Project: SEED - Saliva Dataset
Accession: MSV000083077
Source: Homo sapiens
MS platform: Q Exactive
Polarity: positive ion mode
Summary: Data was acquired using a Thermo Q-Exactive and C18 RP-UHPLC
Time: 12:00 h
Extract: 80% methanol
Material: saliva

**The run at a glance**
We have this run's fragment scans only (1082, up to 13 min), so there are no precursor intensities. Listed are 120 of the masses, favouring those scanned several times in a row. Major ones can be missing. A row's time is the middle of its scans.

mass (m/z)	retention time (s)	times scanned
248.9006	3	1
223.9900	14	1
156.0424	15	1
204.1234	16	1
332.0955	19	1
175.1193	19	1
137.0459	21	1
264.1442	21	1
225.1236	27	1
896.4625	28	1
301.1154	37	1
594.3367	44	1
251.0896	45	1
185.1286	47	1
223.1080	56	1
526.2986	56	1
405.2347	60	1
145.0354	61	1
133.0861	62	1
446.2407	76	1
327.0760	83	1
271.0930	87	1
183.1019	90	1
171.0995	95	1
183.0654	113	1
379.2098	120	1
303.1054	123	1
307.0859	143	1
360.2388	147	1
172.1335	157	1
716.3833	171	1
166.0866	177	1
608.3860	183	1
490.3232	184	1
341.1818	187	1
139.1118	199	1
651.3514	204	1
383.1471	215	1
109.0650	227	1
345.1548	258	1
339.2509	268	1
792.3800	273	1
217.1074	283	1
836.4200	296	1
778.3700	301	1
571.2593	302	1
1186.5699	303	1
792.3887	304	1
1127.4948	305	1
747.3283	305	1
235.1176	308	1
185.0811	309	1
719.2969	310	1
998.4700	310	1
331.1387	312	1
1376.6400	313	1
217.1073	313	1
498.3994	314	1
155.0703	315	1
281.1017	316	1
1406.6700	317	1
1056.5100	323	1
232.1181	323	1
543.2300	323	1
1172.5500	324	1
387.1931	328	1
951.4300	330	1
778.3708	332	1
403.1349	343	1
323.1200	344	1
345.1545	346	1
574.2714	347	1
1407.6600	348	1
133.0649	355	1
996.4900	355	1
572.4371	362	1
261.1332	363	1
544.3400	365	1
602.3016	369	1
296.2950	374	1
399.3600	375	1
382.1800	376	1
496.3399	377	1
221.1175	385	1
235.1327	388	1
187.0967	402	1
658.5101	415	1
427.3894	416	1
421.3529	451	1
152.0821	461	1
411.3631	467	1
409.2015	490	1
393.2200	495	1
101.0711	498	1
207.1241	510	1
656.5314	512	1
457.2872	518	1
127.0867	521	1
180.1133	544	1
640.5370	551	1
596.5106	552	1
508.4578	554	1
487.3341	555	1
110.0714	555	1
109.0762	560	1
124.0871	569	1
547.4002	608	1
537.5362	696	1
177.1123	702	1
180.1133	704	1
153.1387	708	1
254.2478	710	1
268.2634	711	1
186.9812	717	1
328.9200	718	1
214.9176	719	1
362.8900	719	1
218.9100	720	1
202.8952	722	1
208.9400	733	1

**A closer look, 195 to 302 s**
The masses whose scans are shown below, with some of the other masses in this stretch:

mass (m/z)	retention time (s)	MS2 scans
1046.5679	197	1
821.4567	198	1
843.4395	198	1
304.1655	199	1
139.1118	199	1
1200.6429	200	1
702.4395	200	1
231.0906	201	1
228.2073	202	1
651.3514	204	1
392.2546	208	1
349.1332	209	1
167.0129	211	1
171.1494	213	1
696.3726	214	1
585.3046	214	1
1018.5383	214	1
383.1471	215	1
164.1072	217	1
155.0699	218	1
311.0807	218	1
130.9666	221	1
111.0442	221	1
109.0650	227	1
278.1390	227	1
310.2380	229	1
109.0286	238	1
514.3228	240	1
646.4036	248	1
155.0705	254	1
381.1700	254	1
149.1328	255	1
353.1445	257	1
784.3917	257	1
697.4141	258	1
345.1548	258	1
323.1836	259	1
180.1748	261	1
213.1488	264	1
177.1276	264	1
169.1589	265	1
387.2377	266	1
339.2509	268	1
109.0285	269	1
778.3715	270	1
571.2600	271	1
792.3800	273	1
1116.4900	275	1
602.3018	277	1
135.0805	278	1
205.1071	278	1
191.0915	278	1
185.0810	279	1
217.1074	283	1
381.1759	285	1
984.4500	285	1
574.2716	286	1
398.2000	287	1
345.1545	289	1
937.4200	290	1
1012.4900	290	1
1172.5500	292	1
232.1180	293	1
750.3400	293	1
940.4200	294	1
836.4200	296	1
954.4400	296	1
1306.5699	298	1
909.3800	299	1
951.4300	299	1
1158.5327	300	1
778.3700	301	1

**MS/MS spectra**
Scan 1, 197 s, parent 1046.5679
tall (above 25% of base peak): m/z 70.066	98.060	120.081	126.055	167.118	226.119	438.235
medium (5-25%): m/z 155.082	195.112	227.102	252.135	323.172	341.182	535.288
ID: Low-mass fragments fit 167.118 C9H15N2O+, 155.082 C7H11N2O2+, 126.055 C6H8NO2+, 120.081 C8H10N+, 98.060 C5H8NO+, 70.066 C4H8N+. Commonly read as 120.081 (phenylalanine immonium), 70.066 (proline immonium), though other structures fit. No confident formula. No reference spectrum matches.

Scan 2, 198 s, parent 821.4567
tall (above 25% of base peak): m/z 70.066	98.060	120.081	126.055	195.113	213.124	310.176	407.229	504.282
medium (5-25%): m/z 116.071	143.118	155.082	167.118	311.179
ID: C42H61N8O9+; most likely C42H60N8O9 as [M+H]+. No structure assigned. (p = 0.83). Class: Polypeptides.
Peak formulas, by exact mass:
- 70.066 C4H8N+
- 98.060 C5H8NO+
- 116.071 C5H10NO2+
- 120.081 C8H10N+
- 126.055 C6H8NO2+
- 143.118 C7H15N2O+
- 155.082 C7H11N2O2+
- 167.118 C9H15N2O+
- 195.113 C10H15N2O2+
- 213.124 C10H17N2O3+
- 310.176 C15H24N3O4+
- 504.282 C25H38N5O6+

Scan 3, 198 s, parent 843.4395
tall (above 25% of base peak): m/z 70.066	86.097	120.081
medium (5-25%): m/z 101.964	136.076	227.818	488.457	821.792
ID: Elutes with scan 2, and the two masses fit one molecule, C42H60N8O9, as [M+H]+ there and [M+Na]+ here. So this ion is probably C42H60N8NaO9+.
Peak formulas, by exact mass:
- 70.066 C4H8N+
- 86.097 C5H12N+
- 120.081 C8H10N+
- 136.076 C8H10NO+

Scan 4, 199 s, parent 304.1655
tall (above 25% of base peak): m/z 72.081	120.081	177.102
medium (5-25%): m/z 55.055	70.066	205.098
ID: Ranked ion formulas (unconfirmed): C16H22N3O3+ 0.82. Top candidate: [M+H]+ of C16H21N3O3. Under C16H22N3O3+: fragment formulas: 205.098 C11H13N2O2+, 177.102 C10H13N2O+, 120.081 C8H10N+, 72.081 C4H10N+, 70.066 C4H8N+, 55.055 C4H7+. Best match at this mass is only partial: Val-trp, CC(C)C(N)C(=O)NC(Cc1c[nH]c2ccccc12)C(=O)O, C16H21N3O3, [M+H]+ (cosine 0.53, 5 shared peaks).

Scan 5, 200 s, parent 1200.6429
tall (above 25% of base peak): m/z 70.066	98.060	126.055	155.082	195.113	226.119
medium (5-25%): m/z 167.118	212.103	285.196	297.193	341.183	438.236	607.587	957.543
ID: Best ion formula, uncertain: C59H86N13O14+. (p = 0.53).
Peak formulas, by exact mass:
- 70.066 C4H8N+
- 98.060 C5H8NO+
- 126.055 C6H8NO2+
- 155.082 C7H11N2O2+
- 167.118 C9H15N2O+
- 195.113 C10H15N2O2+
- 212.103 C9H14N3O3+
- 226.119 C10H16N3O3+
- 285.196 C18H25N2O+
- 297.193 C14H25N4O3+

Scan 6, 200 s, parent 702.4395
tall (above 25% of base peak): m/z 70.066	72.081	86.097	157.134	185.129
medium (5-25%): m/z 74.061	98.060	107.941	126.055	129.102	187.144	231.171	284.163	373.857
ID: Low-mass fragments fit 157.134 C8H17N2O+, 129.102 C6H13N2O+, 126.055 C6H8NO2+, 98.060 C5H8NO+, 86.097 C5H12N+, 74.061 C3H8NO+, 72.081 C4H10N+, 70.066 C4H8N+. Commonly read as 86.097 (leucine or isoleucine immonium), 70.066 (proline immonium), though other structures fit. No confident formula. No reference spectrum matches.

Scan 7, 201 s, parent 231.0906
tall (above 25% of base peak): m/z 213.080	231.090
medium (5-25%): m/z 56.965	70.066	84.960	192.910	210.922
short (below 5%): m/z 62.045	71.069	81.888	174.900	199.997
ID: Losses from the precursor: H2O to 213.080. Low-mass fragments fit 70.066 C4H8N+. Commonly read as 70.066 (proline immonium), though other structures fit. No confident formula. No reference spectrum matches.

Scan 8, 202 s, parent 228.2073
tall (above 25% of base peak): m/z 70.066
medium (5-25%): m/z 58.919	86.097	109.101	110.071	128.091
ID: Best ion formula, uncertain: C12H26N3O+. (p = 0.51). Class: Carboxylic acids and derivatives.
Peak formulas, by exact mass:
- 70.066 C4H8N+ loss of C8H18N2O
- 86.097 C5H12N+ loss of C7H14N2O
- 109.101 C8H13+ loss of C4H13N3O
- 110.071 C5H8N3+

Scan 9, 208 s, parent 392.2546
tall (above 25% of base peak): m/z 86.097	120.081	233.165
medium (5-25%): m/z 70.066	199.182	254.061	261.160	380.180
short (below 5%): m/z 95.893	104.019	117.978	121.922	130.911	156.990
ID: [M+H]+ of C21H33N3O4; a weak lead is Phe-Leu-Ile, CCC(C)C(NC(=O)C(CC(C)C)NC(=O)C(N)Cc1ccccc1)C(=O)O or something close to it. (p = 0.52). Class: Polypeptides.
Peak formulas, by exact mass:
- 70.066 C4H8N+
- 86.097 C5H12N+
- 120.081 C8H10N+
- 199.182 C11H23N2O+ loss of C10H11NO3
- 233.165 C14H21N2O+ loss of C7H13NO3
- 261.160 C15H21N2O2+ loss of C6H13NO2

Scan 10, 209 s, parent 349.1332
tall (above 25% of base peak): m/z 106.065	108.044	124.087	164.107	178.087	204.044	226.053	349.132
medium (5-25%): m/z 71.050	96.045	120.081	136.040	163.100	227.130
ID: [M+H]+ of C16H20N4O3S; a weak lead is Cc1cc(C)nc(NS(=O)(=O)c2ccc(NC(=O)C(C)C)cc2)n1 or something close to it. (p = 0.51). Class: Benzene and substituted derivatives.
Peak formulas, by exact mass:
- 71.050 C4H7O+
- 96.045 C5H6NO+
- 106.065 C7H8N+
- 108.044 C6H6NO+
- 120.081 C8H10N+
- 124.087 C6H10N3+
- 136.040 C7H6NO2+
- 163.100 C10H13NO+•
- 164.107 C10H14NO+ loss of C6H7N3O2S
- 178.087 C10H12NO2+ loss of C6H9N3OS
- 226.053 C10H12NO3S+ loss of C6H9N3
- 227.130 C13H15N4+ loss of C3H6O3S
- 349.132 precursor

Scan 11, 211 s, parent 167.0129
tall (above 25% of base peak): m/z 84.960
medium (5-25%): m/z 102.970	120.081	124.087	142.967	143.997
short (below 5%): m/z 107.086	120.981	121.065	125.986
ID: Likely calcium adduct ion: CaC5H7N2O2+. (p = 0.86)

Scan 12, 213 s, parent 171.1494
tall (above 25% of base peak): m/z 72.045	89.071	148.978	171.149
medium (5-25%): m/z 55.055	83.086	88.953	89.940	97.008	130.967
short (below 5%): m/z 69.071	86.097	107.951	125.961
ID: Tentatively 3-Cyclohexyl-1,1-dimethylurea, CN(C)C(=O)NC1CCCCC1 (C9H18N2O, [M+H]+). (p = 0.59).
Peak formulas, by exact mass:
- 55.055 C4H7+ loss of C5H12N2O
- 69.071 C5H9+ loss of C4H10N2O
- 72.045 C3H6NO+ loss of C6H13N
- 83.086 C6H11+ loss of C3H8N2O
- 86.097 C5H12N+ loss of C4H7NO
- 89.071 C3H9N2O+ loss of C6H10
- 171.149 precursor
Possible structures for C9H18N2O [M+H]+ (probability):
- 3-Cyclohexyl-1,1-dimethylurea, CN(C)C(=O)NC1CCCCC1, p=0.59
- none of these, p=0.41

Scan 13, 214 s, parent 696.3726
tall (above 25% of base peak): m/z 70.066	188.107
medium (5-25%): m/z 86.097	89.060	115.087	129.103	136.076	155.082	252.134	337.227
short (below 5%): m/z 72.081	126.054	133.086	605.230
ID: C35H50N7O8+; most likely C35H49N7O8 as [M+H]+. No structure assigned. (p = 0.87). Class: Carboxylic acids and derivatives.
Peak formulas, by exact mass:
- 70.066 C4H8N+
- 72.081 C4H10N+
- 86.097 C5H12N+
- 115.087 C5H11N2O+
- 126.054 C6H8NO2+
- 129.103 C6H13N2O+
- 136.076 C8H10NO+
- 155.082 C7H11N2O2+
- 188.107 C12H14NO+
- 252.134 C12H18N3O3+

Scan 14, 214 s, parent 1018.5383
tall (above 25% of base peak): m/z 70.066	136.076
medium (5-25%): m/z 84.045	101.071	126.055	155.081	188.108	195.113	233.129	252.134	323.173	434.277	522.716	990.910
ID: Low-mass fragments fit 155.081 C7H11N2O2+, 136.076 C8H10NO+, 126.055 C6H8NO2+, 101.071 C4H9N2O+, 84.045 C4H6NO+, 70.066 C4H8N+. Commonly read as 136.076 (tyrosine immonium), 70.066 (proline immonium), though other structures fit. No confident formula. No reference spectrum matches.

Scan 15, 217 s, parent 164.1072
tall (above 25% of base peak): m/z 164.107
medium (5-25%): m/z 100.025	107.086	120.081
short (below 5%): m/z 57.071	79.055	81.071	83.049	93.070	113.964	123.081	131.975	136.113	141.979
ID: C10H14NO+; most likely C10H13NO as [M+H]+. No structure assigned. (p = 0.86).
Peak formulas, by exact mass:
- 57.071 C4H9+ loss of C6H5NO
- 79.055 C6H7+ loss of C4H7NO
- 81.071 C6H9+ loss of C4H5NO
- 83.049 C5H7O+ loss of C5H7N
- 93.070 C7H9+ loss of C3H5NO
- 107.086 C8H11+ loss of C2H3NO
- 120.081 C8H10N+ loss of C2H4O
- 123.081 C8H11O+ loss of C2H3N
- 136.113 C9H14N+ loss of CO
- 164.107 precursor
Possible structures for C10H13NO [M+H]+ (probability):
- 4-oxatricyclo[4.3.1.03,7]decane-6-carbonitrile, N#CC12COC3CC(CCC31)C2, p=0.08
- CC=C1CCC2=NCCC3OC123 (in silico), p=0.03
- none of these, p=0.89

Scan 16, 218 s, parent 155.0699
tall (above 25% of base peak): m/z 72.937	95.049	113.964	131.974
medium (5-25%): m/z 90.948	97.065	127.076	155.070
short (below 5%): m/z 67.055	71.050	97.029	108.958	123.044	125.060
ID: The ion is C8H11O3+. Much of the strong signal is not assigned to this ion.

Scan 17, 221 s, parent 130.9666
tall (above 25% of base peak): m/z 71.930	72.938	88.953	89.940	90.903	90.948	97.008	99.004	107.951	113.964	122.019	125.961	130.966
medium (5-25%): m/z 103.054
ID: Likely iron adduct ion: FeC2H5NO2+. (p = 0.97)

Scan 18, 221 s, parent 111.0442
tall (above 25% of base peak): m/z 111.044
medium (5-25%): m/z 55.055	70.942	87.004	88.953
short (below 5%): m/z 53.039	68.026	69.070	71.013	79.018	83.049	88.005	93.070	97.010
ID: C6H7O2+; most likely C6H6O2 as [M+H]+. No structure assigned.

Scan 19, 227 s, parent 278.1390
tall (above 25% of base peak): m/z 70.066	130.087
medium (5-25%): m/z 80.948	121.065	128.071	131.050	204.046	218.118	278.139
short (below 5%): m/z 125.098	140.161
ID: The ion is C15H20NO4+. (p = 1.00). Class: Carboxylic acids and derivatives.
Peak formulas, by exact mass:
- 70.066 C4H8N+
- 121.065 C8H9O+ loss of C7H11NO3
- 128.071 C6H10NO2+ loss of C9H10O2
- 130.087 C6H12NO2+ loss of C9H8O2
- 131.050 C9H7O+ loss of C6H13NO3
- 218.118 C13H16NO2+ loss of C2H4O2
- 278.139 precursor

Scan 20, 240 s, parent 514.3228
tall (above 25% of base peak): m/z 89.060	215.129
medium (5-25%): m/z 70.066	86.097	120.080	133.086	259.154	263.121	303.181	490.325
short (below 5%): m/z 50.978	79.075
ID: The ion is C23H48NO11+. (p = 0.91).
Peak formulas, by exact mass:
- 89.060 C4H9O2+
- 133.086 C6H13O3+
- 215.129 C11H19O4+
- 259.154 C13H23O5+

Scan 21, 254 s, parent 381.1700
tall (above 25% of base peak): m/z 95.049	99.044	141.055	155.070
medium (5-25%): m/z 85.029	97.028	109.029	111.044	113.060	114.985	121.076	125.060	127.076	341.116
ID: Level 4: C23H24O5 | [M+H]+.
Peak formulas, by exact mass:
- 85.029 C4H5O2+
- 95.049 C6H7O+
- 97.028 C5H5O2+
- 99.044 C5H7O2+
- 109.029 C6H5O2+
- 111.044 C6H7O2+
- 113.060 C6H9O2+
- 125.060 C7H9O2+
- 127.076 C7H11O2+
- 141.055 C7H9O3+
- 155.070 C8H11O3+

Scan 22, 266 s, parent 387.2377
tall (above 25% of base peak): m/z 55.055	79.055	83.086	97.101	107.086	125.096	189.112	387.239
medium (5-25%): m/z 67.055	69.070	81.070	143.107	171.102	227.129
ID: The ion is C20H35O7+. (p = 1.00).
Peak formulas, by exact mass:
- 55.055 C4H7+
- 67.055 C5H7+
- 69.070 C5H9+
- 79.055 C6H7+
- 81.070 C6H9+
- 83.086 C6H11+
- 97.101 C7H13+
- 107.086 C8H11+
- 125.096 C8H13O+
- 143.107 C8H15O2+
- 171.102 C9H15O3+
- 189.112 C9H17O4+ loss of C11H18O3
- 227.129 C12H19O4+ loss of C8H16O3
- 387.239 precursor

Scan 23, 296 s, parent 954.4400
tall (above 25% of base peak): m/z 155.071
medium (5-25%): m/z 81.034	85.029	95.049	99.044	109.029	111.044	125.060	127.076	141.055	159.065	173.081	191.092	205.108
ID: Low-mass fragments fit 173.081 C8H13O4+, 159.065 C7H11O4+, 155.071 C8H11O3+, 141.055 C7H9O3+, 127.076 C7H11O2+, 125.060 C7H9O2+, 111.044 C6H7O2+, 109.029 C6H5O2+, 99.044 C5H7O2+, 95.049 C6H7O+, 85.029 C4H5O2+, 81.034 C5H5O+. No confident formula. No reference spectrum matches.

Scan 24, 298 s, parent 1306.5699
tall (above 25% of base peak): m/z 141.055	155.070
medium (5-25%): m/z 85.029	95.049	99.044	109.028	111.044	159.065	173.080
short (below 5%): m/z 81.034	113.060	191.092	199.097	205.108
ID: Low-mass fragments fit 159.065 C7H11O4+, 155.070 C8H11O3+, 141.055 C7H9O3+, 111.044 C6H7O2+, 109.028 C6H5O2+, 99.044 C5H7O2+, 95.049 C6H7O+, 85.029 C4H5O2+. No confident formula. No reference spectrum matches.

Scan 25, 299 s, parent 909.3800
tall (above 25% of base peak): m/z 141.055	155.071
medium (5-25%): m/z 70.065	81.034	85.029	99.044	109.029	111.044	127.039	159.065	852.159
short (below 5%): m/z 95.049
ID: Low-mass fragments fit 159.065 C7H11O4+, 155.071 C8H11O3+, 141.055 C7H9O3+, 127.039 C6H7O3+, 111.044 C6H7O2+, 109.029 C6H5O2+, 99.044 C5H7O2+, 85.029 C4H5O2+, 81.034 C5H5O+, 70.065 C4H8N+. No confident formula. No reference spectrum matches.

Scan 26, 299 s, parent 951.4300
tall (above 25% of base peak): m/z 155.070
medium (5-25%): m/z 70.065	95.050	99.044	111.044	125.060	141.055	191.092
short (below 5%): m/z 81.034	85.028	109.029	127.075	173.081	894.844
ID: Low-mass fragments fit 155.070 C8H11O3+, 141.055 C7H9O3+, 125.060 C7H9O2+, 111.044 C6H7O2+, 99.044 C5H7O2+, 95.050 C6H7O+, 70.065 C4H8N+. No confident formula. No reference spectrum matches.

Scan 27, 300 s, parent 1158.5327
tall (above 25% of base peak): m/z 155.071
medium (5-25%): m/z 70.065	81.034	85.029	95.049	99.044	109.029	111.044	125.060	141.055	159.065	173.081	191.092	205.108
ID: Low-mass fragments fit 155.071 C8H11O3+, 141.055 C7H9O3+, 125.060 C7H9O2+, 111.044 C6H7O2+, 109.029 C6H5O2+, 99.044 C5H7O2+, 95.049 C6H7O+, 85.029 C4H5O2+, 81.034 C5H5O+, 70.065 C4H8N+. Commonly read as 70.065 (proline immonium), though other structures fit. No confident formula. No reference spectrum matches.

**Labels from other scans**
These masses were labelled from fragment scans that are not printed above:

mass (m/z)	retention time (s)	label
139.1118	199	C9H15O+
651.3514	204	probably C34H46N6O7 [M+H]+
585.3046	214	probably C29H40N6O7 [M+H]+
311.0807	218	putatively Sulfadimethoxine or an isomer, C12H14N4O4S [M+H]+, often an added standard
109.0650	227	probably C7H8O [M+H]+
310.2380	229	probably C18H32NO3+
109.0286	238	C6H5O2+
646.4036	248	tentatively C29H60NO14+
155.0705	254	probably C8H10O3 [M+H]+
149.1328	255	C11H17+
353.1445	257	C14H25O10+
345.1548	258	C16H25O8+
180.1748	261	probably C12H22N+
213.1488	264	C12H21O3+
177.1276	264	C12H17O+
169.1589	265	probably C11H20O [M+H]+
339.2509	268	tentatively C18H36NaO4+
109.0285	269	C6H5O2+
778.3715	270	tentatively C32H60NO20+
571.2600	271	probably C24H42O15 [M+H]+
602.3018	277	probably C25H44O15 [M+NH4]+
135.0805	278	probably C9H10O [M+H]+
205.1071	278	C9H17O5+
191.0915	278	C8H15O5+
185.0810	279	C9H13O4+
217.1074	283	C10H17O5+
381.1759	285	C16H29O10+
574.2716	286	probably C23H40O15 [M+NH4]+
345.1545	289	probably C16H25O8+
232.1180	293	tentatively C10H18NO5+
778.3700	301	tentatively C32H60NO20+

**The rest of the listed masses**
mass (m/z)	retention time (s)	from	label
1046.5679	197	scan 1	no label
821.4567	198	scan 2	probably C42H60N8O9 [M+H]+
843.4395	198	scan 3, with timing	probably [M+Na]+ of the molecule that gives 821.4567 (C42H60N8O9)
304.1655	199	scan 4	no label
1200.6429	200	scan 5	tentatively C59H86N13O14+
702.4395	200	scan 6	no label
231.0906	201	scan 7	no label
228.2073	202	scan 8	tentatively C12H26N3O+
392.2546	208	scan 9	tentatively Phe-Leu-Ile or an isomer, C21H33N3O4 [M+H]+
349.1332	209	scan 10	tentatively Cc1cc(C)nc(NS(=O)(=O)c2ccc(NC(=O)C(C)C)cc2)n1 or an isomer, C16H20N4O3S [M+H]+
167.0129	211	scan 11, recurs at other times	probably a calcium adduct ion (perhaps background, or a peak's tail)
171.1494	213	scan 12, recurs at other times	tentatively 3-Cyclohexyl-1,1-dimethylurea, C9H18N2O [M+H]+ (perhaps background, or a peak's tail)
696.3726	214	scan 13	probably C35H49N7O8 [M+H]+
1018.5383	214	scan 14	no label
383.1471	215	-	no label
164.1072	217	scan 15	probably C10H13NO [M+H]+
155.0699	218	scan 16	probably C8H11O3+ (the spectrum may be mixed)
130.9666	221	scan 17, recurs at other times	probably an iron adduct ion (perhaps background, or a peak's tail)
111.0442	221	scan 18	probably C6H6O2 [M+H]+
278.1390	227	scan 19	C15H20NO4+
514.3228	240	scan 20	C23H48NO11+
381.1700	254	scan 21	probably C23H24O5 [M+H]+
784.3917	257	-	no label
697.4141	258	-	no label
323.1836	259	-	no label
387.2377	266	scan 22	C20H35O7+
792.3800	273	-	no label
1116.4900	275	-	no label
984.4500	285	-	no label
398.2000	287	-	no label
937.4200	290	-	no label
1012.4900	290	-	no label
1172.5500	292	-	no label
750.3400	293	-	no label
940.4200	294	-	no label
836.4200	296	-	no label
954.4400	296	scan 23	no label
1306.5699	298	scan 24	no label
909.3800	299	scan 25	no label
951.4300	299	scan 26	no label
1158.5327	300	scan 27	no label

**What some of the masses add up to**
- At 198 s, 2 masses probably come from one molecule, C42H60N8O9: 821.4567 [M+H]+ and 843.4395 [M+Na]+.